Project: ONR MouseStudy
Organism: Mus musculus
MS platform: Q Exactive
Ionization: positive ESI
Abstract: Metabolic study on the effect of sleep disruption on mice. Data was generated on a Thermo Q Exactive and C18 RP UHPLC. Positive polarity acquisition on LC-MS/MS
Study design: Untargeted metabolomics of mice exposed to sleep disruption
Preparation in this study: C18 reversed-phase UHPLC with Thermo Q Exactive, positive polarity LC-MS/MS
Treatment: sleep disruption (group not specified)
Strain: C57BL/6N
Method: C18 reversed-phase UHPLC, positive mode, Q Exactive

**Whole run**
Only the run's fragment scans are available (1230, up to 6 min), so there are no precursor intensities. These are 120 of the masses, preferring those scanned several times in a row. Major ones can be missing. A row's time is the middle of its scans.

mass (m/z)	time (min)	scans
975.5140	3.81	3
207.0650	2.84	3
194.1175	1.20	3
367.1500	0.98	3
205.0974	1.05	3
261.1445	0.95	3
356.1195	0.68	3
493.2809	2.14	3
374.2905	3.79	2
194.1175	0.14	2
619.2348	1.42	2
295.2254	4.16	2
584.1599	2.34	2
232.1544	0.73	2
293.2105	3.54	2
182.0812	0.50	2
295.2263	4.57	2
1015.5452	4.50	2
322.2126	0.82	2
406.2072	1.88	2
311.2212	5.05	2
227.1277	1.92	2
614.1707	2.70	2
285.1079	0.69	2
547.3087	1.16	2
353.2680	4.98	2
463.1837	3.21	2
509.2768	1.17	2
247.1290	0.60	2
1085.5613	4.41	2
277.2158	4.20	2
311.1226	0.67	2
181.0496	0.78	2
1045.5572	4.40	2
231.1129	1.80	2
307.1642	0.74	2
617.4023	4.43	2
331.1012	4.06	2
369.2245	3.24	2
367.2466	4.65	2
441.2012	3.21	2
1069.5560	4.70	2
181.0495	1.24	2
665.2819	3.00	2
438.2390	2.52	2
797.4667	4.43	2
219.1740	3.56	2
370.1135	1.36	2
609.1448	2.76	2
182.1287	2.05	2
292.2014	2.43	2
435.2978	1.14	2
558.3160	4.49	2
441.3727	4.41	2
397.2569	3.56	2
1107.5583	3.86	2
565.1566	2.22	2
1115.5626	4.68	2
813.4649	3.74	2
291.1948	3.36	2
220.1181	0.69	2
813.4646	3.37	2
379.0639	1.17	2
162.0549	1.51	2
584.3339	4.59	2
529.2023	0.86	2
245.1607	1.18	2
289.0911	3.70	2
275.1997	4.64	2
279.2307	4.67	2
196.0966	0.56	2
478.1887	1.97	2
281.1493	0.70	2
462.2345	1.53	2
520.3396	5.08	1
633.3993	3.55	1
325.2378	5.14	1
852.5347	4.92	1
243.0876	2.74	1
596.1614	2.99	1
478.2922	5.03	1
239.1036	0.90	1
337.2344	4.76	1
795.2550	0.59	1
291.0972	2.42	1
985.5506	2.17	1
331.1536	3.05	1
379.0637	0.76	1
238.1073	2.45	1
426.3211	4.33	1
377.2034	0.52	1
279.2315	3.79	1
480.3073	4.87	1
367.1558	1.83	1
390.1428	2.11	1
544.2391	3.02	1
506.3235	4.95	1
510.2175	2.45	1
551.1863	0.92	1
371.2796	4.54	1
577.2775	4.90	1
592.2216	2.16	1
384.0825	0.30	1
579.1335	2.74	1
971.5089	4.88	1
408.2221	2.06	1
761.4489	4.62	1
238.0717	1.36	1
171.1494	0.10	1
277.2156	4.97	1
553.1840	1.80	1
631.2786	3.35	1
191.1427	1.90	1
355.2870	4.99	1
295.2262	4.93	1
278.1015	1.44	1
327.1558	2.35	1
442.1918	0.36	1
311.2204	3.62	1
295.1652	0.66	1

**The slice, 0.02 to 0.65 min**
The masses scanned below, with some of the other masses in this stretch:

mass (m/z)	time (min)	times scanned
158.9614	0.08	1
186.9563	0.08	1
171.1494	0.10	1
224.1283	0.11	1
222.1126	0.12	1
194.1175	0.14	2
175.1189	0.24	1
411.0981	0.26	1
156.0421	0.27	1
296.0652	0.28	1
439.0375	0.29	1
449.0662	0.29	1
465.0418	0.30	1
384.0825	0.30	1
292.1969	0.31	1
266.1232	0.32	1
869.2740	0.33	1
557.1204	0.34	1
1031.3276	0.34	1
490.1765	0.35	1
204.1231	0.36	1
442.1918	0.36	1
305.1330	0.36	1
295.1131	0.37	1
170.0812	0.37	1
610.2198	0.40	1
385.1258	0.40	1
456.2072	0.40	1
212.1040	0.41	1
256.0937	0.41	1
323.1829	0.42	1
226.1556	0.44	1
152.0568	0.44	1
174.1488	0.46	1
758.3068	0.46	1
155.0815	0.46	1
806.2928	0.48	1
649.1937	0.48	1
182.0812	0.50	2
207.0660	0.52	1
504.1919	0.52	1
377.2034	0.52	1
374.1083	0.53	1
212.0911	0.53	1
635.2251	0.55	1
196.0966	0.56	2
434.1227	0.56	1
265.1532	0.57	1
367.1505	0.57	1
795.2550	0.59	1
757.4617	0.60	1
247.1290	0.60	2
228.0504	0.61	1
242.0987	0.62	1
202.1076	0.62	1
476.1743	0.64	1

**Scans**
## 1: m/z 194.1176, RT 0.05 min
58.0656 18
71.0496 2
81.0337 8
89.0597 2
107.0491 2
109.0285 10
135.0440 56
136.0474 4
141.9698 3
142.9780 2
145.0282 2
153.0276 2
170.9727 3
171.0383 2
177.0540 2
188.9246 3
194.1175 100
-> Fragments: 135.0440 C8H7O2+, 109.0285 C6H5O2+, 81.0337 C5H5O+, 58.0656 C3H8N+. Ion formula C11H16NO2+; adduct and structure open.

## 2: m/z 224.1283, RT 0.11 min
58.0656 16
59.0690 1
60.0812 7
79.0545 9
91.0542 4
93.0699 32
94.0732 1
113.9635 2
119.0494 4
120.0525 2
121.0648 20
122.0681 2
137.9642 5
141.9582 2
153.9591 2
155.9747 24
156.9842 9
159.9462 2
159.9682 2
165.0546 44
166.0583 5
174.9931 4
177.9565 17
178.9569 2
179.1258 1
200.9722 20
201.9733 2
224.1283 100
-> Assigned product ions: 165.0546 C9H9O3+, 121.0648 C8H9O+, 93.0699 C7H9+. Ion formula C12H18NO3+; adduct and structure open.

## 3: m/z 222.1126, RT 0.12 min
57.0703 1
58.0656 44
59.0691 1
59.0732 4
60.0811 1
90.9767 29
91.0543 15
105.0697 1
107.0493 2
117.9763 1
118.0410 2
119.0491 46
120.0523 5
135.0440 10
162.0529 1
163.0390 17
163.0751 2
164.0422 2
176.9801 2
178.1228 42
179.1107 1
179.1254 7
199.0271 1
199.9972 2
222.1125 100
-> Ion formula C12H16NO3+; adduct and structure open.
Chance of each structure for C12H16NO3 [M]+:
- 0.09 C[N+](C)(C)CC(=O)c1ccc(C(=O)O)cc1 (in silico)
- 0.07 C[N+](C)(C)C(C(=O)O)C(=O)c1ccccc1 (in silico)
- 0.84 not listed

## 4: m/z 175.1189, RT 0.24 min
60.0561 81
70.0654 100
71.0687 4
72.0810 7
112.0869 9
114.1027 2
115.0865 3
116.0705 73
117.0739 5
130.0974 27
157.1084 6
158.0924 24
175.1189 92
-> Fragments: 116.0705 C5H10NO2+, 70.0654 C4H8N+. [M+H]+, C6H14N4O2, N=C(N)NCCCC(N)C(=O)O, Arginine [level 2]. (Organic acids and derivatives / Carboxylic acids and derivatives)

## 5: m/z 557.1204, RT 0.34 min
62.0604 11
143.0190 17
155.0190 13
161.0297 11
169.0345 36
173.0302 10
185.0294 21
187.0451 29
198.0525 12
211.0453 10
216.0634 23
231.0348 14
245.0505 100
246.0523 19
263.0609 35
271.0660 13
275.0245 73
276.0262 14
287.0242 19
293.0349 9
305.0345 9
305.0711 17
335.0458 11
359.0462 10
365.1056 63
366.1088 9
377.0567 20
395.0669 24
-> Precursor loses C6H10O5 to 395.0669, C6H12O6 to 377.0567. Low-mass fragments fit 62.0604 C2H8NO+. No formula scored well. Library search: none.

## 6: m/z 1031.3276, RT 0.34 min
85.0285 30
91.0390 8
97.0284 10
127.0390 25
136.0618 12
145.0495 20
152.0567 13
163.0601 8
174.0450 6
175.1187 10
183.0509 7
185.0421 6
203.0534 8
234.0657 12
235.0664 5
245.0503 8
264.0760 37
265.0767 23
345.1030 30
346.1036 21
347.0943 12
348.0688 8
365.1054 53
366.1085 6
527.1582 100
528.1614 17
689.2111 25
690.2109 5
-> Low-mass fragments fit 91.0390 C3H7O3+, 85.0285 C4H5O2+. No formula scored well. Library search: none.

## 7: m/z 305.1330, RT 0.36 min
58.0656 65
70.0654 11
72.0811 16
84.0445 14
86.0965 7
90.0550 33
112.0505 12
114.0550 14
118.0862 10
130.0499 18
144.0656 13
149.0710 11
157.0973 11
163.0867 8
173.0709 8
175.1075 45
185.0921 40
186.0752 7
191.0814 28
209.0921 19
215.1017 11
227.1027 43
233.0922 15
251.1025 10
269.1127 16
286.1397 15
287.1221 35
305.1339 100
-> Precursor loses H2O to 287.1221, 2 H2O to 269.1127, 3 H2O to 251.1025. Ion C12H21N2O7+, likely [M+H]+ of C12H20N2O7; structure open. This scan alone may not settle the call.

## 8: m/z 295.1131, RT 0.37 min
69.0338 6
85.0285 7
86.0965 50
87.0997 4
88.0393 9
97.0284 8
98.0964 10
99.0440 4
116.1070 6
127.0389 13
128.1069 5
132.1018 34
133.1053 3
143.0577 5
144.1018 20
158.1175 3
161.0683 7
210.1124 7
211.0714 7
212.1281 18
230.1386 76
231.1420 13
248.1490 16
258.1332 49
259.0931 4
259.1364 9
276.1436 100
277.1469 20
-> Ion formula C10H19N2O8+; adduct and structure open. This scan alone may not settle the call. Some main peaks are unassigned, so the spectrum may be mixed.

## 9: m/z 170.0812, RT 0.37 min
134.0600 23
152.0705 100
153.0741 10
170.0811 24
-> Precursor loses H2O to 152.0705, 2 H2O to 134.0600. Assigned ions: 152.0705 C8H10NO2+, 134.0600 C8H8NO+. Likely pyridoxine, Cc1ncc(CO)c(CO)c1O (C8H11NO3, [M+H]+). Likely class: Pyridines and derivatives.
Chance of each structure for C8H11NO3 [M+H]+:
- 0.71 pyridoxine, Cc1ncc(CO)c(CO)c1O
- 0.06 5,6-bis(hydroxymethyl)-2-methylpyridin-3-ol, Cc1nc(CO)c(CO)cc1O
- 0.06 3,5-bis(hydroxymethyl)-6-methyl-1H-pyridin-2-one, Cc1[nH]c(=O)c(CO)cc1CO
- 0.17 not listed

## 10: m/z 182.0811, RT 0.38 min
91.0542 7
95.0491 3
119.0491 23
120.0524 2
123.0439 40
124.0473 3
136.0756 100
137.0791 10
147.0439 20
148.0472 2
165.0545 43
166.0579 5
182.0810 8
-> Peaks explained: 165.0545 C9H9O3+, 136.0756 C8H10NO+. [M+H]+ of Tyrosine (C9H11NO3); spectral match. NC(Cc1ccc(O)cc1)C(=O)O Isomers are not excluded. Belongs to Organic acids and derivatives > Carboxylic acids and derivatives.

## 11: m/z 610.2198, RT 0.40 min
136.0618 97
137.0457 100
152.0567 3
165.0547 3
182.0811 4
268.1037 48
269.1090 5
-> No formula scored well. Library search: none.

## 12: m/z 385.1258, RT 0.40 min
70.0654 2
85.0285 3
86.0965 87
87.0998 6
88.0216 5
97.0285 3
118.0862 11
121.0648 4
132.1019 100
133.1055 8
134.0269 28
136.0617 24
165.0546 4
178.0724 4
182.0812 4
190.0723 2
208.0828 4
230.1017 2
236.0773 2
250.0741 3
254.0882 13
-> Low-mass fragments fit 118.0862 C5H12NO2+, 86.0965 C5H12N+. No formula scored well. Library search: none.

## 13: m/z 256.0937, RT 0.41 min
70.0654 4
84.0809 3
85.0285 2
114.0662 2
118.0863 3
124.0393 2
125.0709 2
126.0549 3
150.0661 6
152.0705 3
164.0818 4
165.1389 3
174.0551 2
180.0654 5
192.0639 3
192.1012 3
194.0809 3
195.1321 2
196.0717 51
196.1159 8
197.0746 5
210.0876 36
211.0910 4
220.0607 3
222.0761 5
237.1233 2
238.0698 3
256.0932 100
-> Precursor loses CH2O2 to 210.0876, C2H4O2 to 196.0717. Low-mass fragments fit 118.0863 C5H12NO2+, 84.0809 C5H10N+, 70.0654 C4H8N+. Tentative formulas, best first: C10H14N3O5+, score 0.18. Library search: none.

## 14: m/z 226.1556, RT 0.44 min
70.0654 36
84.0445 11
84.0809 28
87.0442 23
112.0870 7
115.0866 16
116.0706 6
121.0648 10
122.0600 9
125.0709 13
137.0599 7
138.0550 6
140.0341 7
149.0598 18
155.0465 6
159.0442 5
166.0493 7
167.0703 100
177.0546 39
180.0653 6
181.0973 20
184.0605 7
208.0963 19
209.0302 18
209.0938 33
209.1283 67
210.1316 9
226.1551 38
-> Precursor loses NH3 to 209.1283, C2H7N to 181.0973. Ion formula C11H20N3O2+; adduct and structure open. This scan alone may not settle the call.

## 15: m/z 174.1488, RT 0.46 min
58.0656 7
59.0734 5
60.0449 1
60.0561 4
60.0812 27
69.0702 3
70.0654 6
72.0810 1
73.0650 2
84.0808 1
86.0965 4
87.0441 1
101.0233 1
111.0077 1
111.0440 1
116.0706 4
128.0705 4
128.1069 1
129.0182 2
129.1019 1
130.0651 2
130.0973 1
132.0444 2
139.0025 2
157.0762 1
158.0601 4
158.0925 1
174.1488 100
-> Assigned ions: 116.0706 C5H10NO2+, 70.0654 C4H8N+, 60.0812 C3H10N+, 58.0656 C3H8N+. Ion formula C9H20NO2+; adduct and structure open.

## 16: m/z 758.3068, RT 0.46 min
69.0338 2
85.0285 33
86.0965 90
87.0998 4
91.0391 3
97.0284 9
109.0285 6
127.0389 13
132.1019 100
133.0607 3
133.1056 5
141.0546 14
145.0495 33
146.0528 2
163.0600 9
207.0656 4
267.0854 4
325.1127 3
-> Low-mass fragments fit 86.0965 C5H12N+, 85.0285 C4H5O2+. No formula scored well. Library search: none.

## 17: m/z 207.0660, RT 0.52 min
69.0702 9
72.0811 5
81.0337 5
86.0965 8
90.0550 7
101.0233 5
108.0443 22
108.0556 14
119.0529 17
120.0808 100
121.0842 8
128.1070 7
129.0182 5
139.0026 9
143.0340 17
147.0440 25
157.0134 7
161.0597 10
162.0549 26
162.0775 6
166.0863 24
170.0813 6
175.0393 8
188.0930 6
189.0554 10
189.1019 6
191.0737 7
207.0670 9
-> Precursor loses H2O to 189.0554, CH2O2 to 161.0597, C2H4O2 to 147.0440. Low-mass fragments fit 90.0550 C3H8NO2+, 72.0811 C4H10N+, 69.0702 C5H9+. No formula scored well. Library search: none.

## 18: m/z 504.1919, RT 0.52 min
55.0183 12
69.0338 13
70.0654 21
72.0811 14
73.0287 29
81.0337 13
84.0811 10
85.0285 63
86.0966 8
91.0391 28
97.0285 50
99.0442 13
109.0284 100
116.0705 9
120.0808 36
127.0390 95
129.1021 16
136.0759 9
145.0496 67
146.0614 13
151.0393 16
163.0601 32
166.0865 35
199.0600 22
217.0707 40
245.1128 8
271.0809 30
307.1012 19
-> Peaks explained: 217.0707 C9H13O6+, 145.0496 C6H9O4+, 127.0390 C6H7O3+, 109.0284 C6H5O2+, 97.0285 C5H5O2+, 85.0285 C4H5O2+. Ion formula C18H34NO15+; adduct and structure open.

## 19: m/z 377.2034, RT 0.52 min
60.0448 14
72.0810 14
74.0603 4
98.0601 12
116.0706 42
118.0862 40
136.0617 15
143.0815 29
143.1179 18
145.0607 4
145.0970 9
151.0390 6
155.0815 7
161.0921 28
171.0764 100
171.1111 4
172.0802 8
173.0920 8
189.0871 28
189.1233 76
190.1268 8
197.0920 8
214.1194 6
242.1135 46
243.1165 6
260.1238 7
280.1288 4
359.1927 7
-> Peaks explained: 242.1135 C10H16N3O4+, 189.1233 C8H17N2O3+, 171.0764 C7H11N2O3+, 116.0706 C5H10NO2+. Ion C15H29N4O7+, likely [M+H]+ of C15H28N4O7; structure open.
Chance of each structure for C15H28N4O7 [M+H]+:
- 0.20 CC(NC(=O)C(NC(=O)C(N)CO)C(C)O)C(=O)NC(C(=O)O)C(C)C (in silico)
- 0.80 not listed

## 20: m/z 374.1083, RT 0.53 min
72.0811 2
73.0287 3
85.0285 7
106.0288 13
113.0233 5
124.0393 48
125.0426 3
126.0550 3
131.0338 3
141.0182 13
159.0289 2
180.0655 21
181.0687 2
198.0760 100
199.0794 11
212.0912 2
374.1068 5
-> Peaks explained: 198.0760 C9H12NO4+, 180.0655 C9H10NO3+, 124.0393 C6H6NO2+, 106.0288 C6H4NO+. Ion C15H20NO10+, likely [M+H]+ of C15H19NO10; structure open. Likely class: Organooxygen compounds.
Chance of each structure for C15H19NO10 [M+H]+:
- 0.15 O=C(OCC(O)COC1OC(C(=O)O)C(O)C(O)C1O)c1cccnc1 (in silico)
- 0.06 O=C(OCC(CO)OC1OC(C(=O)O)C(O)C(O)C1O)c1cccnc1 (in silico)
- 0.79 not listed

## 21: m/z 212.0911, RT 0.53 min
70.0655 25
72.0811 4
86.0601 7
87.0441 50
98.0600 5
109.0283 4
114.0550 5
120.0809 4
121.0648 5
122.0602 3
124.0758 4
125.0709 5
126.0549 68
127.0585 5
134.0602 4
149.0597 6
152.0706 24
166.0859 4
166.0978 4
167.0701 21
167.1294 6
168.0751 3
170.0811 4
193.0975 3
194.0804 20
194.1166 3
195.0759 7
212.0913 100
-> Peaks explained: 126.0549 C6H8NO2+, 87.0441 C4H7O2+, 70.0655 C4H8N+. Ion C10H14NO4+, likely [M+H]+ of C10H13NO4; structure open.

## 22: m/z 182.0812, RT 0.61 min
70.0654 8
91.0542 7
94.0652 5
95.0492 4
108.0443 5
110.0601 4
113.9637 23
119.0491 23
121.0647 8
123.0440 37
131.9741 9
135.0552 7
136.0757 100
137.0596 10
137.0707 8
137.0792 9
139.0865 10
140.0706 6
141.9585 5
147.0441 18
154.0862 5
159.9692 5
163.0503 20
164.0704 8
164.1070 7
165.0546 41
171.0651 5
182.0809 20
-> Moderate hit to Tyrosine, NC(Cc1ccc(O)cc1)C(=O)O; C9H11NO3 as [M+H]+. The formula is firmer than the structure. Compound class: Organic acids and derivatives > Carboxylic acids and derivatives.

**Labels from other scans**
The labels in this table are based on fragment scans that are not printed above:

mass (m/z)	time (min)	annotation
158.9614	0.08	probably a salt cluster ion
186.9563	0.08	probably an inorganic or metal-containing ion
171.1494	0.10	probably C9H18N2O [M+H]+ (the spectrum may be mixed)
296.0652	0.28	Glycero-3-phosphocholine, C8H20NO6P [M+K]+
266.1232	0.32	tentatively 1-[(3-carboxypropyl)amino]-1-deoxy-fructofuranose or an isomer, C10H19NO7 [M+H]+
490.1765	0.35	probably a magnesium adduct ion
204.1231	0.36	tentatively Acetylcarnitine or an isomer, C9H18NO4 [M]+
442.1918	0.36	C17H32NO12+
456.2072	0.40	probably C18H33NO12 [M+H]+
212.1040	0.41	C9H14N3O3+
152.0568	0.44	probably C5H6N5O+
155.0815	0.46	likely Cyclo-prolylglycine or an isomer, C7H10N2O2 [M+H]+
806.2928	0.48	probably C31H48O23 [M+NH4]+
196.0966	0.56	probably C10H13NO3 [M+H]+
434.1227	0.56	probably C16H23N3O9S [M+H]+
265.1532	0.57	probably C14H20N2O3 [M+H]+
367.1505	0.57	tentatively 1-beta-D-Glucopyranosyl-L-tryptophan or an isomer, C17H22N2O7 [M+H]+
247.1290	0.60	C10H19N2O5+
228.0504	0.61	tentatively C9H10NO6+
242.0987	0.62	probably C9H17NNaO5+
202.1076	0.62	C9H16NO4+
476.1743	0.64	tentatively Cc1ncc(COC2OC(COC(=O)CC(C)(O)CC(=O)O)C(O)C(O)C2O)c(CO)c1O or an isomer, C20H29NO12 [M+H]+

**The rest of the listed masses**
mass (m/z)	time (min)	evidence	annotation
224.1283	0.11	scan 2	C12H18NO3+
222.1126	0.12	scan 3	C12H16NO3+
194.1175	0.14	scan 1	C11H16NO2+
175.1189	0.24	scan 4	putatively Arginine, C6H14N4O2 [M+H]+
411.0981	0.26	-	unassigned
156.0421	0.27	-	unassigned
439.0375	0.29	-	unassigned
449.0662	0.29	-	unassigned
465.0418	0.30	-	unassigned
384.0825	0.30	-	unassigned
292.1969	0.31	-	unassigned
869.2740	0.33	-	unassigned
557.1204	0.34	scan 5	unassigned
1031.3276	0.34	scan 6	unassigned
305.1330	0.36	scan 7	probably C12H20N2O7 [M+H]+
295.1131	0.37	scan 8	probably C10H19N2O8+ (the spectrum may be mixed)
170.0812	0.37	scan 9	likely pyridoxine, C8H11NO3 [M+H]+
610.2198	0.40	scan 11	unassigned
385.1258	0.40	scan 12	unassigned
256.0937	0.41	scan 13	unassigned
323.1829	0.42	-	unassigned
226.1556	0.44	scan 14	probably C11H20N3O2+
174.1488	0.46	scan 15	C9H20NO2+
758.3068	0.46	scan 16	unassigned
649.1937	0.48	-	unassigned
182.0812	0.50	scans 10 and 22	putatively Tyrosine, C9H11NO3 [M+H]+
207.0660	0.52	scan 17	unassigned
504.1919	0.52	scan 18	C18H34NO15+
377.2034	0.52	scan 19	probably C15H28N4O7 [M+H]+
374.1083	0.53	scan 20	probably C15H19NO10 [M+H]+
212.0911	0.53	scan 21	probably C10H13NO4 [M+H]+
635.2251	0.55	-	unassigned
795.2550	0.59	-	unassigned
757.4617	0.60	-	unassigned